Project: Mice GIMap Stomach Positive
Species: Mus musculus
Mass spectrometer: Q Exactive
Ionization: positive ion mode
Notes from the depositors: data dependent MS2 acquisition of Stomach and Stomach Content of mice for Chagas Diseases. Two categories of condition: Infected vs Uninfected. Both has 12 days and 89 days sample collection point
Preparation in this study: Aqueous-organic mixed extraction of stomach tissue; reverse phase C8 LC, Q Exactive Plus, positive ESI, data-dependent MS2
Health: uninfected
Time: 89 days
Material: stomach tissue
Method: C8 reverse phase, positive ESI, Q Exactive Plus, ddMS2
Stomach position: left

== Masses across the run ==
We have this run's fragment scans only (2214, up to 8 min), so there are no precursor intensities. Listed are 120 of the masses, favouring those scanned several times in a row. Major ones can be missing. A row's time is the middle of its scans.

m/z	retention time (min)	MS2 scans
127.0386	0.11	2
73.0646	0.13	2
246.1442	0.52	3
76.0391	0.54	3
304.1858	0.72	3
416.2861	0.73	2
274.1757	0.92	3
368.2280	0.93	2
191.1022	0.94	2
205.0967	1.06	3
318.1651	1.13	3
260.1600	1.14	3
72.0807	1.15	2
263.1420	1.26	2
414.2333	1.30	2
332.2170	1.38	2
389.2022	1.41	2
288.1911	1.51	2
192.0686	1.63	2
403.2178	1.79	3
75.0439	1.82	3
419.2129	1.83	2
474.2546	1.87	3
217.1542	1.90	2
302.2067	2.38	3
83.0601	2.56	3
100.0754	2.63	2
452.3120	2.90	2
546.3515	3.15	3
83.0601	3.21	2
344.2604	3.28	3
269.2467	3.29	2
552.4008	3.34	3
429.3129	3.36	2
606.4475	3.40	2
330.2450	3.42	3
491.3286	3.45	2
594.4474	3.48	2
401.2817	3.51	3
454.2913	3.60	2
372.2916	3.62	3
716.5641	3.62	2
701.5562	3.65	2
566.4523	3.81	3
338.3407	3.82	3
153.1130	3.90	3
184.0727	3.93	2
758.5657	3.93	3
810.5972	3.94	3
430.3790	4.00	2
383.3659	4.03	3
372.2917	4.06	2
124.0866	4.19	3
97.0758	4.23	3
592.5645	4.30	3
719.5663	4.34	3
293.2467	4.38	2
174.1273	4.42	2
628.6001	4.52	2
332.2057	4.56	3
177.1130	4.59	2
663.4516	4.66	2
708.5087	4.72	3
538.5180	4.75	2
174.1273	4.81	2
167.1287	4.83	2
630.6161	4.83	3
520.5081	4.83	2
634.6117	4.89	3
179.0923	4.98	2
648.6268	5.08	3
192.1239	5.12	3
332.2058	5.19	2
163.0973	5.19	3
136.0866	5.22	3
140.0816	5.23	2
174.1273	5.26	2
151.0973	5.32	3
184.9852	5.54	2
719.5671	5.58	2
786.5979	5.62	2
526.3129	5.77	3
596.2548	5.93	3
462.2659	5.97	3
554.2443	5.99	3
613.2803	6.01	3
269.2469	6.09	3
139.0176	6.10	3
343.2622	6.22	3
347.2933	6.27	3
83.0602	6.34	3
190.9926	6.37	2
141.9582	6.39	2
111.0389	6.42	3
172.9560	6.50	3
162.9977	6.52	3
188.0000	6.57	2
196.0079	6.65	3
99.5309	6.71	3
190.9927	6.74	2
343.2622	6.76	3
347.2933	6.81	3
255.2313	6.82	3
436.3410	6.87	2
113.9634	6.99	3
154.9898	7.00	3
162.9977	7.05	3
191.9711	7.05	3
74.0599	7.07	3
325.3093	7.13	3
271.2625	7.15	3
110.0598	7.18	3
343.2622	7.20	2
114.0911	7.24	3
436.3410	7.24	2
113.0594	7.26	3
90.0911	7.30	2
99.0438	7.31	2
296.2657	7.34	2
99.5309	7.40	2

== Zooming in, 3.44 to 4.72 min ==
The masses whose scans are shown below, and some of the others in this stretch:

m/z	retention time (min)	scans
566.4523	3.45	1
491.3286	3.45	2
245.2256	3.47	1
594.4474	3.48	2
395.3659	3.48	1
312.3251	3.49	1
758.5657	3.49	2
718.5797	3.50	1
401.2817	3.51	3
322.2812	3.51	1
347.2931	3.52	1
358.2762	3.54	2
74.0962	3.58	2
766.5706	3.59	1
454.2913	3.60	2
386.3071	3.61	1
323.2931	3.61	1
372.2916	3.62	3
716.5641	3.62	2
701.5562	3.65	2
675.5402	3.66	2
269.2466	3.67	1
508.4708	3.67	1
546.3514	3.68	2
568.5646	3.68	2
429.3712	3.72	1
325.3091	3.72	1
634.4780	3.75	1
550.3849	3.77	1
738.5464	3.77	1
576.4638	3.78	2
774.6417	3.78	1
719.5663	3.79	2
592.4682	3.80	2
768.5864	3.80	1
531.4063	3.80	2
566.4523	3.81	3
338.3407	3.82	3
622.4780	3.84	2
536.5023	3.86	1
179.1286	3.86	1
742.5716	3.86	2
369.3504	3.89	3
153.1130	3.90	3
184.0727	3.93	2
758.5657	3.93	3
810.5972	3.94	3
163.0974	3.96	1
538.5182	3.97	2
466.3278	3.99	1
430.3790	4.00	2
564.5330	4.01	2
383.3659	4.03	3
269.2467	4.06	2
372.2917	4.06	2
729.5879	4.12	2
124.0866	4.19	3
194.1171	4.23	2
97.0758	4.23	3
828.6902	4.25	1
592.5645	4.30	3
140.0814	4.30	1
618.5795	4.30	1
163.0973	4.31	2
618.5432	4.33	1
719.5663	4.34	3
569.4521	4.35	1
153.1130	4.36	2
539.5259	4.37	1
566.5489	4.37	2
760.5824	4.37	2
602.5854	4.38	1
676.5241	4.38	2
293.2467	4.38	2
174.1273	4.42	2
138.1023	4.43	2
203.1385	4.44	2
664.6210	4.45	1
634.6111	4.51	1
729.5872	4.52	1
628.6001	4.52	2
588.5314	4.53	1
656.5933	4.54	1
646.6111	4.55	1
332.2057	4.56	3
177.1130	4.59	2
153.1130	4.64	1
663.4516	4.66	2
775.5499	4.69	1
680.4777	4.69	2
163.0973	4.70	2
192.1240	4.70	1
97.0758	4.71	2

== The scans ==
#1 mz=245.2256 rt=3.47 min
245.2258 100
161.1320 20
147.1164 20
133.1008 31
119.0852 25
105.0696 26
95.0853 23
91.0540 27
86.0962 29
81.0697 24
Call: Fragments with one fitting formula: 161.1320 C12H17+, 147.1164 C11H15+, 133.1008 C10H13+, 119.0852 C9H11+, 105.0696 C8H9+, 95.0853 C7H11+, 91.0540 C7H7+, 81.0697 C6H9+. Possible markers: 91.0540 (benzyl or tropylium). No confident formula. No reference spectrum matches.

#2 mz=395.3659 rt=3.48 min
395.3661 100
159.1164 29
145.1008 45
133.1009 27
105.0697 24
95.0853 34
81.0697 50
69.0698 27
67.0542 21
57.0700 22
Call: C29H47+; most likely C29H50O2 as [M+H-2H2O]+. No structure assigned. Class: Steroids and steroid derivatives.
Peaks: 395.3661 C29H47+ precursor; 159.1164 C12H15+; 145.1008 C11H13+; 133.1009 C10H13+; 105.0697 C8H9+; 95.0853 C7H11+; 81.0697 C6H9+; 69.0698 C5H9+; 67.0542 C5H7+; 57.0700 C4H9+

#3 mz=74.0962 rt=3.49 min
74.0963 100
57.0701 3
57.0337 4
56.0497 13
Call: Ion formula probably C4H12N+.

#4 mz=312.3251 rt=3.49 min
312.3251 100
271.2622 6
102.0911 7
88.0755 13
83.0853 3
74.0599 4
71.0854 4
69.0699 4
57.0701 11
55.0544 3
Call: [M+H]+ of C20H41NO; a weak lead is Icosanamide, CCCCCCCCCCCCCCCCCCCC(N)=O or something close to it.
Ranked candidates for C20H41NO [M+H]+: Icosanamide, CCCCCCCCCCCCCCCCCCCC(N)=O 0.35; other 0.65
Peaks: 312.3251 C20H42NO+ precursor; 102.0911 C5H12NO+; 88.0755 C4H10NO+; 83.0853 C6H11+; 74.0599 C3H8NO+; 71.0854 C5H11+; 69.0699 C5H9+; 57.0701 C4H9+; 55.0544 C4H7+

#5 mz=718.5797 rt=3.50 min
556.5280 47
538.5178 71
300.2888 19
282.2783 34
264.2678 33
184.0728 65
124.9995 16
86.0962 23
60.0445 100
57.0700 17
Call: Mass differences fit C6H10O5 to 556.5280, C6H12O6 to 538.5178. Fragments with one fitting formula: 86.0962 C5H12N+, 60.0445 C2H6NO+, 57.0700 C4H9+. No confident formula. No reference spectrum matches.

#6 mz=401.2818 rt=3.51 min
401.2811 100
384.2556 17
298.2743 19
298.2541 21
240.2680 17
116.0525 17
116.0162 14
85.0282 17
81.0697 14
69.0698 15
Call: C21H41N2O3S+; most likely C21H40N2O3S as [M+H]+. No structure assigned. A better scan would help confirm this.
Ranked candidates for C21H40N2O3S [M+H]+: CCCCCCCCCCCCCCCC1NC(C(=O)NCC(=O)O)CS1 (in silico) 0.14; other 0.86
Peaks: 401.2811 C21H41N2O3S+ precursor; 384.2556 C21H38NO3S+ (loss of NH3); 298.2743 C18H36NO2+ (loss of C3H5NOS); 240.2680 C16H34N+ (loss of C5H7NO3S); 116.0525 C5H10NS+; 116.0162 C4H6NOS+; 85.0282 C4H5O2+; 81.0697 C6H9+; 69.0698 C5H9+

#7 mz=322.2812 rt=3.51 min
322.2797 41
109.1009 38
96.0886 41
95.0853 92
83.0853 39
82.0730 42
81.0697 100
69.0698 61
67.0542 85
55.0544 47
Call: A weak lead: FA 20:2;O methyl ester, C21H38O3, [M+H-H2O]+. The selected precursor is its M+1 isotope peak.

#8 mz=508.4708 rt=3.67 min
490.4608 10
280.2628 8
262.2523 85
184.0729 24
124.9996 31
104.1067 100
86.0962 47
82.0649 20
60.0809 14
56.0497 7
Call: A weak lead: Cer 32:2;O2, C32H61NO3, [M+H]+.
Peaks: 490.4608 C32H60NO2+ (loss of H2O); 280.2628 C18H34NO+; 262.2523 C18H32N+; 104.1067 C5H14NO+; 86.0962 C5H12N+; 82.0649 C5H8N+; 60.0809 C3H10N+; 56.0497 C3H6N+

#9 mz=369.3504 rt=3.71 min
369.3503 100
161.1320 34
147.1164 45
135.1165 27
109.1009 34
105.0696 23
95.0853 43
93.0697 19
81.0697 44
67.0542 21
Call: Ion formula C27H45+; adduct and structure open.
Peaks: 369.3503 C27H45+ precursor; 161.1320 C12H17+; 147.1164 C11H15+; 135.1165 C10H15+; 109.1009 C8H13+; 105.0696 C8H9+; 95.0853 C7H11+; 93.0697 C7H9+; 81.0697 C6H9+; 67.0542 C5H7+

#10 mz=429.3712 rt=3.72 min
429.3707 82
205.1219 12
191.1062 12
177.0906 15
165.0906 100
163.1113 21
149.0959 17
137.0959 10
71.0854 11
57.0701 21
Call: Ion formula C29H49O2+; adduct and structure open.
Peaks: 429.3707 C29H49O2+ precursor; 205.1219 C13H17O2+; 191.1062 C12H15O2+; 177.0906 C11H13O2+; 165.0906 C10H13O2+; 163.1113 C11H15O+; 149.0959 C10H13O+; 137.0959 C9H13O+; 71.0854 C5H11+; 57.0701 C4H9+

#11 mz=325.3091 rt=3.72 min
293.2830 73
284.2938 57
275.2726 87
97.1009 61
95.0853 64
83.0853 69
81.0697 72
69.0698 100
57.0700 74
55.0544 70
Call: Ion formula C21H41O2+; adduct and structure open.
Peaks: 293.2830 C20H37O+ (loss of CH4O); 275.2726 C20H35+; 97.1009 C7H13+; 95.0853 C7H11+; 83.0853 C6H11+; 81.0697 C6H9+; 69.0698 C5H9+; 57.0700 C4H9+; 55.0544 C4H7+

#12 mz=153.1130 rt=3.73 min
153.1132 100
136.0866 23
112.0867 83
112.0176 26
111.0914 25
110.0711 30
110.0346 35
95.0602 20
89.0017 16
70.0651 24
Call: Ion formula C7H13N4+; adduct and structure open.
Peaks: 153.1132 C7H13N4+ precursor; 136.0866 C7H10N3+ (loss of NH3); 112.0867 C5H10N3+ (loss of C2H3N); 111.0914 C6H11N2+ (loss of CH2N2); 110.0711 C5H8N3+ (loss of C2H5N); 95.0602 C5H7N2+ (loss of C2H6N2); 70.0651 C4H8N+ (loss of C3H5N3)

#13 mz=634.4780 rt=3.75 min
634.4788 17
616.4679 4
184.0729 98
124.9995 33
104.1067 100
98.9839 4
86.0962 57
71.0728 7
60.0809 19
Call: C34H69NO7P+; most likely C34H68NO7P as [M+H]+. No structure assigned.
Peaks: 634.4788 C34H69NO7P+ precursor; 184.0729 C5H15NO4P+; 124.9995 C2H6O4P+; 104.1067 C5H14NO+; 98.9839 H4O4P+; 86.0962 C5H12N+; 60.0809 C3H10N+

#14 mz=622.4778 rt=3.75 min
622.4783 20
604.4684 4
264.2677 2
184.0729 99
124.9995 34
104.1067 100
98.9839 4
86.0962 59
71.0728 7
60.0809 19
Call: Ion formula C33H69NO7P+; adduct and structure open.
Peaks: 622.4783 C33H69NO7P+ precursor; 604.4684 C33H67NO6P+ (loss of H2O); 184.0729 C5H15NO4P+; 124.9995 C2H6O4P+; 104.1067 C5H14NO+; 98.9839 H4O4P+; 86.0962 C5H12N+; 60.0809 C3H10N+

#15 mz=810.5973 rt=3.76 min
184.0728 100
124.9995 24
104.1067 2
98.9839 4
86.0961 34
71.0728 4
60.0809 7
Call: phosphatidylcholine; PC 38:4; C46H84NO8P; [M+H]+. Only the total of carbons and double bonds is known.
Peaks: 184.0728 C5H15NO4P+; 124.9995 C2H6O4P+; 98.9839 H4O4P+; 86.0961 C5H12N+; 60.0809 C3H10N+

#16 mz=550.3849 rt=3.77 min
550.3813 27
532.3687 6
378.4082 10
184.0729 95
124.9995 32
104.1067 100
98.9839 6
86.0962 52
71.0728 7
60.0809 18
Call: Lipid: LPC 20:1 (C28H56NO7P, [M+H]+). The chain is known only by its carbons and double bonds.
Peaks: 550.3813 C28H57NO7P+ precursor; 378.4082 C26H52N+ (loss of C2H5O7P); 184.0729 C5H15NO4P+; 124.9995 C2H6O4P+; 104.1067 C5H14NO+; 98.9839 H4O4P+; 86.0962 C5H12N+; 60.0809 C3H10N+

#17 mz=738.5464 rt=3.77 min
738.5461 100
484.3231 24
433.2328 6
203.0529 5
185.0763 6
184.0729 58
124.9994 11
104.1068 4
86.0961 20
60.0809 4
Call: Fragments with one fitting formula: 104.1068 C5H14NO+, 86.0961 C5H12N+, 60.0809 C3H10N+. No confident formula. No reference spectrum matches.

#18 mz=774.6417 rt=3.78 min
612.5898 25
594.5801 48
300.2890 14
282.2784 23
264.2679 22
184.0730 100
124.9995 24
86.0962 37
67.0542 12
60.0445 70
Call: Mass differences fit C6H10O5 to 612.5898, C6H12O6 to 594.5801. Fragments with one fitting formula: 86.0962 C5H12N+, 67.0542 C5H7+, 60.0445 C2H6NO+. No confident formula. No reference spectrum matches.

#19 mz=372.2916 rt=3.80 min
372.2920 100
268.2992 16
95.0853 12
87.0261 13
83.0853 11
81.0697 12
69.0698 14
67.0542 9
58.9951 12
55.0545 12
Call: C21H42NO2S+; most likely C21H41NO2S as [M+H]+. No structure assigned. Class: Carboxylic acids and derivatives.
Ranked candidates for C21H41NO2S [M+H]+: CCCCCCCCCCCCCCCCCC1NC(C(=O)O)CS1 (in silico) 0.20; other 0.80
Peaks: 372.2920 C21H42NO2S+ precursor; 268.2992 C18H38N+ (loss of C3H4O2S); 95.0853 C7H11+; 87.0261 C4H7S+; 83.0853 C6H11+; 81.0697 C6H9+; 69.0698 C5H9+; 67.0542 C5H7+; 58.9951 C2H3S+; 55.0545 C4H7+

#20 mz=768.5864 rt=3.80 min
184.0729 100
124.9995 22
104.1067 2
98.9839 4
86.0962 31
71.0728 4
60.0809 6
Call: Lipid: PC O-36:4 (C44H82NO7P, [M+H]+).
Peaks: 184.0729 C5H15NO4P+; 124.9995 C2H6O4P+; 98.9839 H4O4P+; 86.0962 C5H12N+; 60.0809 C3H10N+

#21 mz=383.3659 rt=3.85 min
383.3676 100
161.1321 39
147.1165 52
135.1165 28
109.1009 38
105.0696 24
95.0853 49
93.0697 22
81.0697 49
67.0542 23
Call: Ion formula C28H47+; adduct and structure open.
Ranked candidates: Campesterol, CC(C)C(C)CCC(C)C1CCC2C3CC=C4CC(O)CCC4(C)C3CCC12C as [M+H-H2O]+ 0.26; 6alpha-hydroxycampestanol, CC(C)C(C)CCC(C)C1CCC2C3CC(O)C4CC(O)CCC4(C)C3CCC12C as [M+H-2H2O]+ 0.04; other 0.70
Peaks: 383.3676 C28H47+ precursor; 161.1321 C12H17+; 147.1165 C11H15+; 135.1165 C10H15+; 109.1009 C8H13+; 105.0696 C8H9+; 95.0853 C7H11+; 93.0697 C7H9+; 81.0697 C6H9+; 67.0542 C5H7+

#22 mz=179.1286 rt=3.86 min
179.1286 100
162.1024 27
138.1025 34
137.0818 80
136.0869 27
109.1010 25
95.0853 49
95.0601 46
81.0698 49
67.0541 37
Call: Ion formula C9H15N4+; adduct and structure open.
Peaks: 179.1286 C9H15N4+ precursor; 162.1024 C9H12N3+ (loss of NH3); 138.1025 C7H12N3+ (loss of C2H3N); 137.0818 C6H9N4+ (loss of C3H6); 136.0869 C7H10N3+ (loss of C2H5N); 95.0853 C7H11+ (loss of C2H4N4); 95.0601 C5H7N2+ (loss of C4H8N2); 81.0698 C6H9+ (loss of C3H6N4); 67.0541 C5H7+ (loss of C4H8N4)

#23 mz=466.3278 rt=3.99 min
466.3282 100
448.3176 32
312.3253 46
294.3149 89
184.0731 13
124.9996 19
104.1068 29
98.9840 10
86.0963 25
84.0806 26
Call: Likely the lipid LPE O-18:1 (C23H48NO6P, [M+H]+).
Peaks: 466.3282 C23H49NO6P+ precursor; 448.3176 C23H47NO5P+ (loss of H2O); 312.3253 C20H42NO+ (loss of C3H7O5P); 294.3149 C20H40N+ (loss of C3H9O6P); 184.0731 C5H15NO4P+; 124.9996 C2H6O4P+; 104.1068 C5H14NO+; 98.9840 H4O4P+; 86.0963 C5H12N+; 84.0806 C5H10N+

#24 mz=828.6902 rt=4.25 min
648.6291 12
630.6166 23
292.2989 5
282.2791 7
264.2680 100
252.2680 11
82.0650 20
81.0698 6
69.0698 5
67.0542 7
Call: C48H94NO9+; most likely C48H93NO9 as [M+H]+. No structure assigned. Class: Sphingolipids.
Peaks: 648.6291 C42H82NO3+ (loss of C6H12O6); 630.6166 C42H80NO2+ (loss of C6H14O7); 292.2989 C20H38N+; 282.2791 C18H36NO+; 264.2680 C18H34N+; 252.2680 C17H34N+; 82.0650 C5H8N+; 81.0698 C6H9+; 69.0698 C5H9+; 67.0542 C5H7+

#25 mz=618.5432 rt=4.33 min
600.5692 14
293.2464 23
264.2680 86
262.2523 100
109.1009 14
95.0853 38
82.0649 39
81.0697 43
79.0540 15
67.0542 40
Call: Ion formula probably C39H72NO4+.
Peaks: 293.2464 C19H33O2+; 264.2680 C18H34N+; 262.2523 C18H32N+; 109.1009 C8H13+; 95.0853 C7H11+; 81.0697 C6H9+; 79.0540 C6H7+; 67.0542 C5H7+

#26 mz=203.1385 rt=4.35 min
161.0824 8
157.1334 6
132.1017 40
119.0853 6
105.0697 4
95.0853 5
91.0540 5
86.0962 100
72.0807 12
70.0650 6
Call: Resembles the [M+H]+ spectrum of H-Leu-Ile-OH (CCC(C)C(NC(=O)C(N)CC(C)C)C(=O)O, m/z 245.1860); the precursor differs by -C3H6. So [M+H]+ of C9H18N2O3. The formula is firmer than the structure.
Peaks: 157.1334 C8H17N2O+ (loss of CH2O2); 132.1017 C6H14NO2+ (loss of C3H5NO); 91.0540 C7H7+; 86.0962 C5H12N+ (loss of C4H7NO3); 72.0807 C4H10N+ (loss of C5H9NO3); 70.0650 C4H8N+ (loss of C5H11NO3)

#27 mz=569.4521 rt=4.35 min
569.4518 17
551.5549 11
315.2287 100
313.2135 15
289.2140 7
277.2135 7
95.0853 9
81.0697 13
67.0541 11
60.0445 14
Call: Fragments with one fitting formula: 95.0853 C7H11+, 81.0697 C6H9+, 67.0541 C5H7+, 60.0445 C2H6NO+. No confident formula. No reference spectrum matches.

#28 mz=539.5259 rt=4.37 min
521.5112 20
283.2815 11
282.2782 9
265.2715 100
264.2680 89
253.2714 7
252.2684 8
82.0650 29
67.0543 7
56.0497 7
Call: Fragments with one fitting formula: 82.0650 C5H8N+, 67.0543 C5H7+, 56.0497 C3H6N+. No confident formula. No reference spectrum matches.

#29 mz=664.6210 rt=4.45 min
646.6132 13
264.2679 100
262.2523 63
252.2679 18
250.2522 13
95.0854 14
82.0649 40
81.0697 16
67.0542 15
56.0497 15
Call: C42H82NO4+; most likely C42H81NO4 as [M+H]+. No structure assigned.
Peaks: 646.6132 C42H80NO3+ (loss of H2O); 264.2679 C18H34N+; 262.2523 C18H32N+; 252.2679 C17H34N+; 250.2522 C17H32N+; 95.0854 C7H11+; 82.0649 C5H8N+; 81.0697 C6H9+; 67.0542 C5H7+; 56.0497 C3H6N+

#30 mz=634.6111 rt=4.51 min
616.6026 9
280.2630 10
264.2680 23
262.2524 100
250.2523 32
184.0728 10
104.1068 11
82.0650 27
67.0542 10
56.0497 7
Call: C41H80NO3+; most likely C41H79NO3 as [M+H]+. No structure assigned.
Peaks: 616.6026 C41H78NO2+ (loss of H2O); 280.2630 C18H34NO+; 264.2680 C18H34N+; 262.2524 C18H32N+; 250.2523 C17H32N+; 104.1068 C5H14NO+; 82.0650 C5H8N+; 67.0542 C5H7+; 56.0497 C3H6N+

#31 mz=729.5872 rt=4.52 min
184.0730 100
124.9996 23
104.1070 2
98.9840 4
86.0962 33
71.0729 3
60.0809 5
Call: [M+H]+ of SM 36:2;O2, C41H81N2O6P (rule-based lipid annotation).
Peaks: 184.0730 C5H15NO4P+; 124.9996 C2H6O4P+; 86.0962 C5H12N+; 60.0809 C3H10N+

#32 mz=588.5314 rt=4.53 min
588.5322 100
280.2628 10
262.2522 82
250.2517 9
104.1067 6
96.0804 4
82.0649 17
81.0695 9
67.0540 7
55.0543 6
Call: A weak lead: Cer 36:1;O2, C36H71NO3, [M+Na]+. This ion alone may not settle the call.
Peaks: 588.5322 C36H71NNaO3+ precursor; 280.2628 C18H34NO+; 262.2522 C18H32N+; 250.2517 C17H32N+; 104.1067 C5H14NO+; 96.0804 C6H10N+; 82.0649 C5H8N+; 81.0695 C6H9+; 67.0540 C5H7+; 55.0543 C4H7+

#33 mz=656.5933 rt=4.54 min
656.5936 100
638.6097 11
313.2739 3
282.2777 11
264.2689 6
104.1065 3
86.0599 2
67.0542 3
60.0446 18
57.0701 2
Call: Appears at about the same time as scan 30, and the two masses fit one molecule, C41H79NO3, as [M+H]+ there and [M+Na]+ here. [M+Na]+ of Cer 41:2;O2, C41H79NO3. This ion alone may not settle the call.
Peaks: 656.5936 C41H79NNaO3+ precursor; 313.2739 C19H37O3+; 282.2777 C18H36NO+; 264.2689 C18H34N+; 104.1065 C5H14NO+; 86.0599 C4H8NO+; 67.0542 C5H7+; 60.0446 C2H6NO+; 57.0701 C4H9+

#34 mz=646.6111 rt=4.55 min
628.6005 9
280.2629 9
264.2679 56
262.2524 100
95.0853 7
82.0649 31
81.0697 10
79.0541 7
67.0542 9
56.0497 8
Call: Level 3: Cer 42:3;O2 | C42H79NO3 | [M+H]+.
Peaks: 628.6005 C42H78NO2+ (loss of H2O); 280.2629 C18H34NO+; 264.2679 C18H34N+; 262.2524 C18H32N+; 95.0853 C7H11+; 82.0649 C5H8N+; 81.0697 C6H9+; 79.0541 C6H7+; 67.0542 C5H7+; 56.0497 C3H6N+

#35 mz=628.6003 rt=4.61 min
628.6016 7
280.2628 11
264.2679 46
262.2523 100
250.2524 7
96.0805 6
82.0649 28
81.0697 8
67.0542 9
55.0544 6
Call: Appears at about the same time as scan 34, and the two masses fit one molecule, C42H79NO3, as [M+H]+ there and [M+H-H2O]+ here. Level 3: Cer 42:3;O2 | C42H79NO3 | [M+H-H2O]+.
Peaks: 628.6016 C42H78NO2+ precursor; 280.2628 C18H34NO+; 264.2679 C18H34N+; 262.2523 C18H32N+; 250.2524 C17H32N+; 96.0805 C6H10N+; 82.0649 C5H8N+; 81.0697 C6H9+; 67.0542 C5H7+; 55.0544 C4H7+

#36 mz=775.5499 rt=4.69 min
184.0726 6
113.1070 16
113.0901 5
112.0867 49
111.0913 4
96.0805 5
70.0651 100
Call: Fragments with one fitting formula: 113.1070 C6H13N2+, 112.0867 C5H10N3+, 70.0651 C4H8N+. Possible markers: 70.0651 (proline immonium). No confident formula. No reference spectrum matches.

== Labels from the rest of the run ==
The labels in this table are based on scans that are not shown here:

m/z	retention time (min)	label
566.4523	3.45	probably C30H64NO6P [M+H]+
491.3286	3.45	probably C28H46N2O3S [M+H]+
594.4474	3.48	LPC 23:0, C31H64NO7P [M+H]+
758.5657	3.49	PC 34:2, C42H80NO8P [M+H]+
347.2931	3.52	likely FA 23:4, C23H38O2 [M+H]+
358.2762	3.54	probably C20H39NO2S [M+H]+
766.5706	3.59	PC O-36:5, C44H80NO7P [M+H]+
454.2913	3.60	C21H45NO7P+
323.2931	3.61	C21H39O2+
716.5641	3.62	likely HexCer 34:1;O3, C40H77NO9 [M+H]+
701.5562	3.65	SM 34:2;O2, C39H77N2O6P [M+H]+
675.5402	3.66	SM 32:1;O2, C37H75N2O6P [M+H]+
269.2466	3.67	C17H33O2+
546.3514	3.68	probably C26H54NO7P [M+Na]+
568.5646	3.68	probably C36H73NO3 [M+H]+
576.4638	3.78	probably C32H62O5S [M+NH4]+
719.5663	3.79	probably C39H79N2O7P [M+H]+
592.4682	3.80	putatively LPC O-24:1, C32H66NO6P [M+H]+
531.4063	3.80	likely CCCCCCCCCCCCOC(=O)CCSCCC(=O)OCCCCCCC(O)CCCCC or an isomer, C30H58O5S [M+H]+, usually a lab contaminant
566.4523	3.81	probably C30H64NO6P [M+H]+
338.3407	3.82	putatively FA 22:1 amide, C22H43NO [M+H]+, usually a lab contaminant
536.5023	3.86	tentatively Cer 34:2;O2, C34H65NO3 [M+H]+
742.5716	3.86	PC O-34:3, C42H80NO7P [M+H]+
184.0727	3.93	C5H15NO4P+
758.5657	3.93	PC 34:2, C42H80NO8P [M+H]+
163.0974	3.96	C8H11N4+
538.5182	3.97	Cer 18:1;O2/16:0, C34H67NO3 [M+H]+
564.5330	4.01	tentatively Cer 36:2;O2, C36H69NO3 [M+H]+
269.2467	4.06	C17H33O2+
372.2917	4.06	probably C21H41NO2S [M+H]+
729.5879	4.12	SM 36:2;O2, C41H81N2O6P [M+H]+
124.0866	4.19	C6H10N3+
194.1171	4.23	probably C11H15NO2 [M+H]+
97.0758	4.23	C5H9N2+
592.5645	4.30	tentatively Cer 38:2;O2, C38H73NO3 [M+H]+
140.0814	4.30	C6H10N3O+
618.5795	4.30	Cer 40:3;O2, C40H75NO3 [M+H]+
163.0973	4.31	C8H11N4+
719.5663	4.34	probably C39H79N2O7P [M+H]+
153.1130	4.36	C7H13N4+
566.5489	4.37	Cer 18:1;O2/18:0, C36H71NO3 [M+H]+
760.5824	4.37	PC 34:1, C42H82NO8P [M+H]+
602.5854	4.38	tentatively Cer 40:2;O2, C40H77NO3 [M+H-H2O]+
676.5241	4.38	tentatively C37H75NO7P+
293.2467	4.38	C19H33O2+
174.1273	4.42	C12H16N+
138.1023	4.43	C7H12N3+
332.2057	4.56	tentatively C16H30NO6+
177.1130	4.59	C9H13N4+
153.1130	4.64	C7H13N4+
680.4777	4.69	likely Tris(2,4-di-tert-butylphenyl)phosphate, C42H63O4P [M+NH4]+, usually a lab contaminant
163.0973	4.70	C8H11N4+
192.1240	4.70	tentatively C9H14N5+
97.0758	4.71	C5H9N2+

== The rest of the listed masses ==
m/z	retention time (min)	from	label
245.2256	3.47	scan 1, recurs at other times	unlabelled (perhaps background, or a peak's tail)
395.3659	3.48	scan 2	probably C29H50O2 [M+H-2H2O]+
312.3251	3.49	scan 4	tentatively Icosanamide or an isomer, C20H41NO [M+H]+
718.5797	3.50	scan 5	unlabelled
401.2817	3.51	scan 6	probably C21H40N2O3S [M+H]+
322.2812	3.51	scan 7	perhaps an isotope peak of C21H37O2+
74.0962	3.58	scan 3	tentatively C4H12N+
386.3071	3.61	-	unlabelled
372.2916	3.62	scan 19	probably C21H41NO2S [M+H]+
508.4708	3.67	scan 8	tentatively Cer 32:2;O2, C32H61NO3 [M+H]+
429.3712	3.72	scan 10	C29H49O2+
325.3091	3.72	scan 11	C21H41O2+
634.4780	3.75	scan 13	probably C34H68NO7P [M+H]+
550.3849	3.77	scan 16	LPC 20:1, C28H56NO7P [M+H]+
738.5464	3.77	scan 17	unlabelled
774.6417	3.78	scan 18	unlabelled
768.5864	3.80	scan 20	PC O-36:4, C44H82NO7P [M+H]+
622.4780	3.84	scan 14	C33H69NO7P+
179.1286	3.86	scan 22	C9H15N4+
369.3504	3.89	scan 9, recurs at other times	C27H45+ (perhaps background, or a peak's tail)
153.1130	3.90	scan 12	C7H13N4+
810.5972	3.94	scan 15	PC 38:4, C46H84NO8P [M+H]+
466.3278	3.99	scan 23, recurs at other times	likely LPE O-18:1, C23H48NO6P [M+H]+ (perhaps background, or a peak's tail)
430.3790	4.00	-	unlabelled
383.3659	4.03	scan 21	C28H47+
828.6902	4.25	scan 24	probably C48H93NO9 [M+H]+
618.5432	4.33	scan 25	tentatively C39H72NO4+
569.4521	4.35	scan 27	unlabelled
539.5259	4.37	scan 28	unlabelled
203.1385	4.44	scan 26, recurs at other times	probably C9H18N2O3 [M+H]+ (perhaps background, or a peak's tail)
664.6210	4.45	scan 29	probably C42H81NO4 [M+H]+
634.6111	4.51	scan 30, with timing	probably [M+H]+ of the molecule that gives 656.5933 (likely Cer 41:2;O2)
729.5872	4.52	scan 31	SM 36:2;O2, C41H81N2O6P [M+H]+
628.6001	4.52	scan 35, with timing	probably [M+H-H2O]+ of the molecule that gives 646.6111 (Cer 42:3;O2)
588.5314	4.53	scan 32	tentatively Cer 36:1;O2, C36H71NO3 [M+Na]+
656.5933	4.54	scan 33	likely Cer 41:2;O2, C41H79NO3 [M+Na]+
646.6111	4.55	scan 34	Cer 42:3;O2, C42H79NO3 [M+H]+
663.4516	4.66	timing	probably [M+H]+ of the molecule that gives 680.4777 (likely Tris(2,4-di-tert-butylphenyl)phosphate), usually a lab contaminant
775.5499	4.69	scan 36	unlabelled

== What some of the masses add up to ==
- At 4.54 min, 2 masses probably come from one molecule, likely Cer 41:2;O2 (C41H79NO3): 656.5933 [M+Na]+ and 634.6111 [M+H]+.
- At 4.55 min, 2 masses probably come from one molecule, Cer 42:3;O2 (C42H79NO3): 646.6111 [M+H]+ and 628.6001 [M+H-H2O]+.
- At 4.69 min, 2 masses probably come from one molecule, likely Tris(2,4-di-tert-butylphenyl)phosphate (C42H63O4P), usually a lab contaminant: 680.4777 [M+NH4]+ and 663.4516 [M+H]+.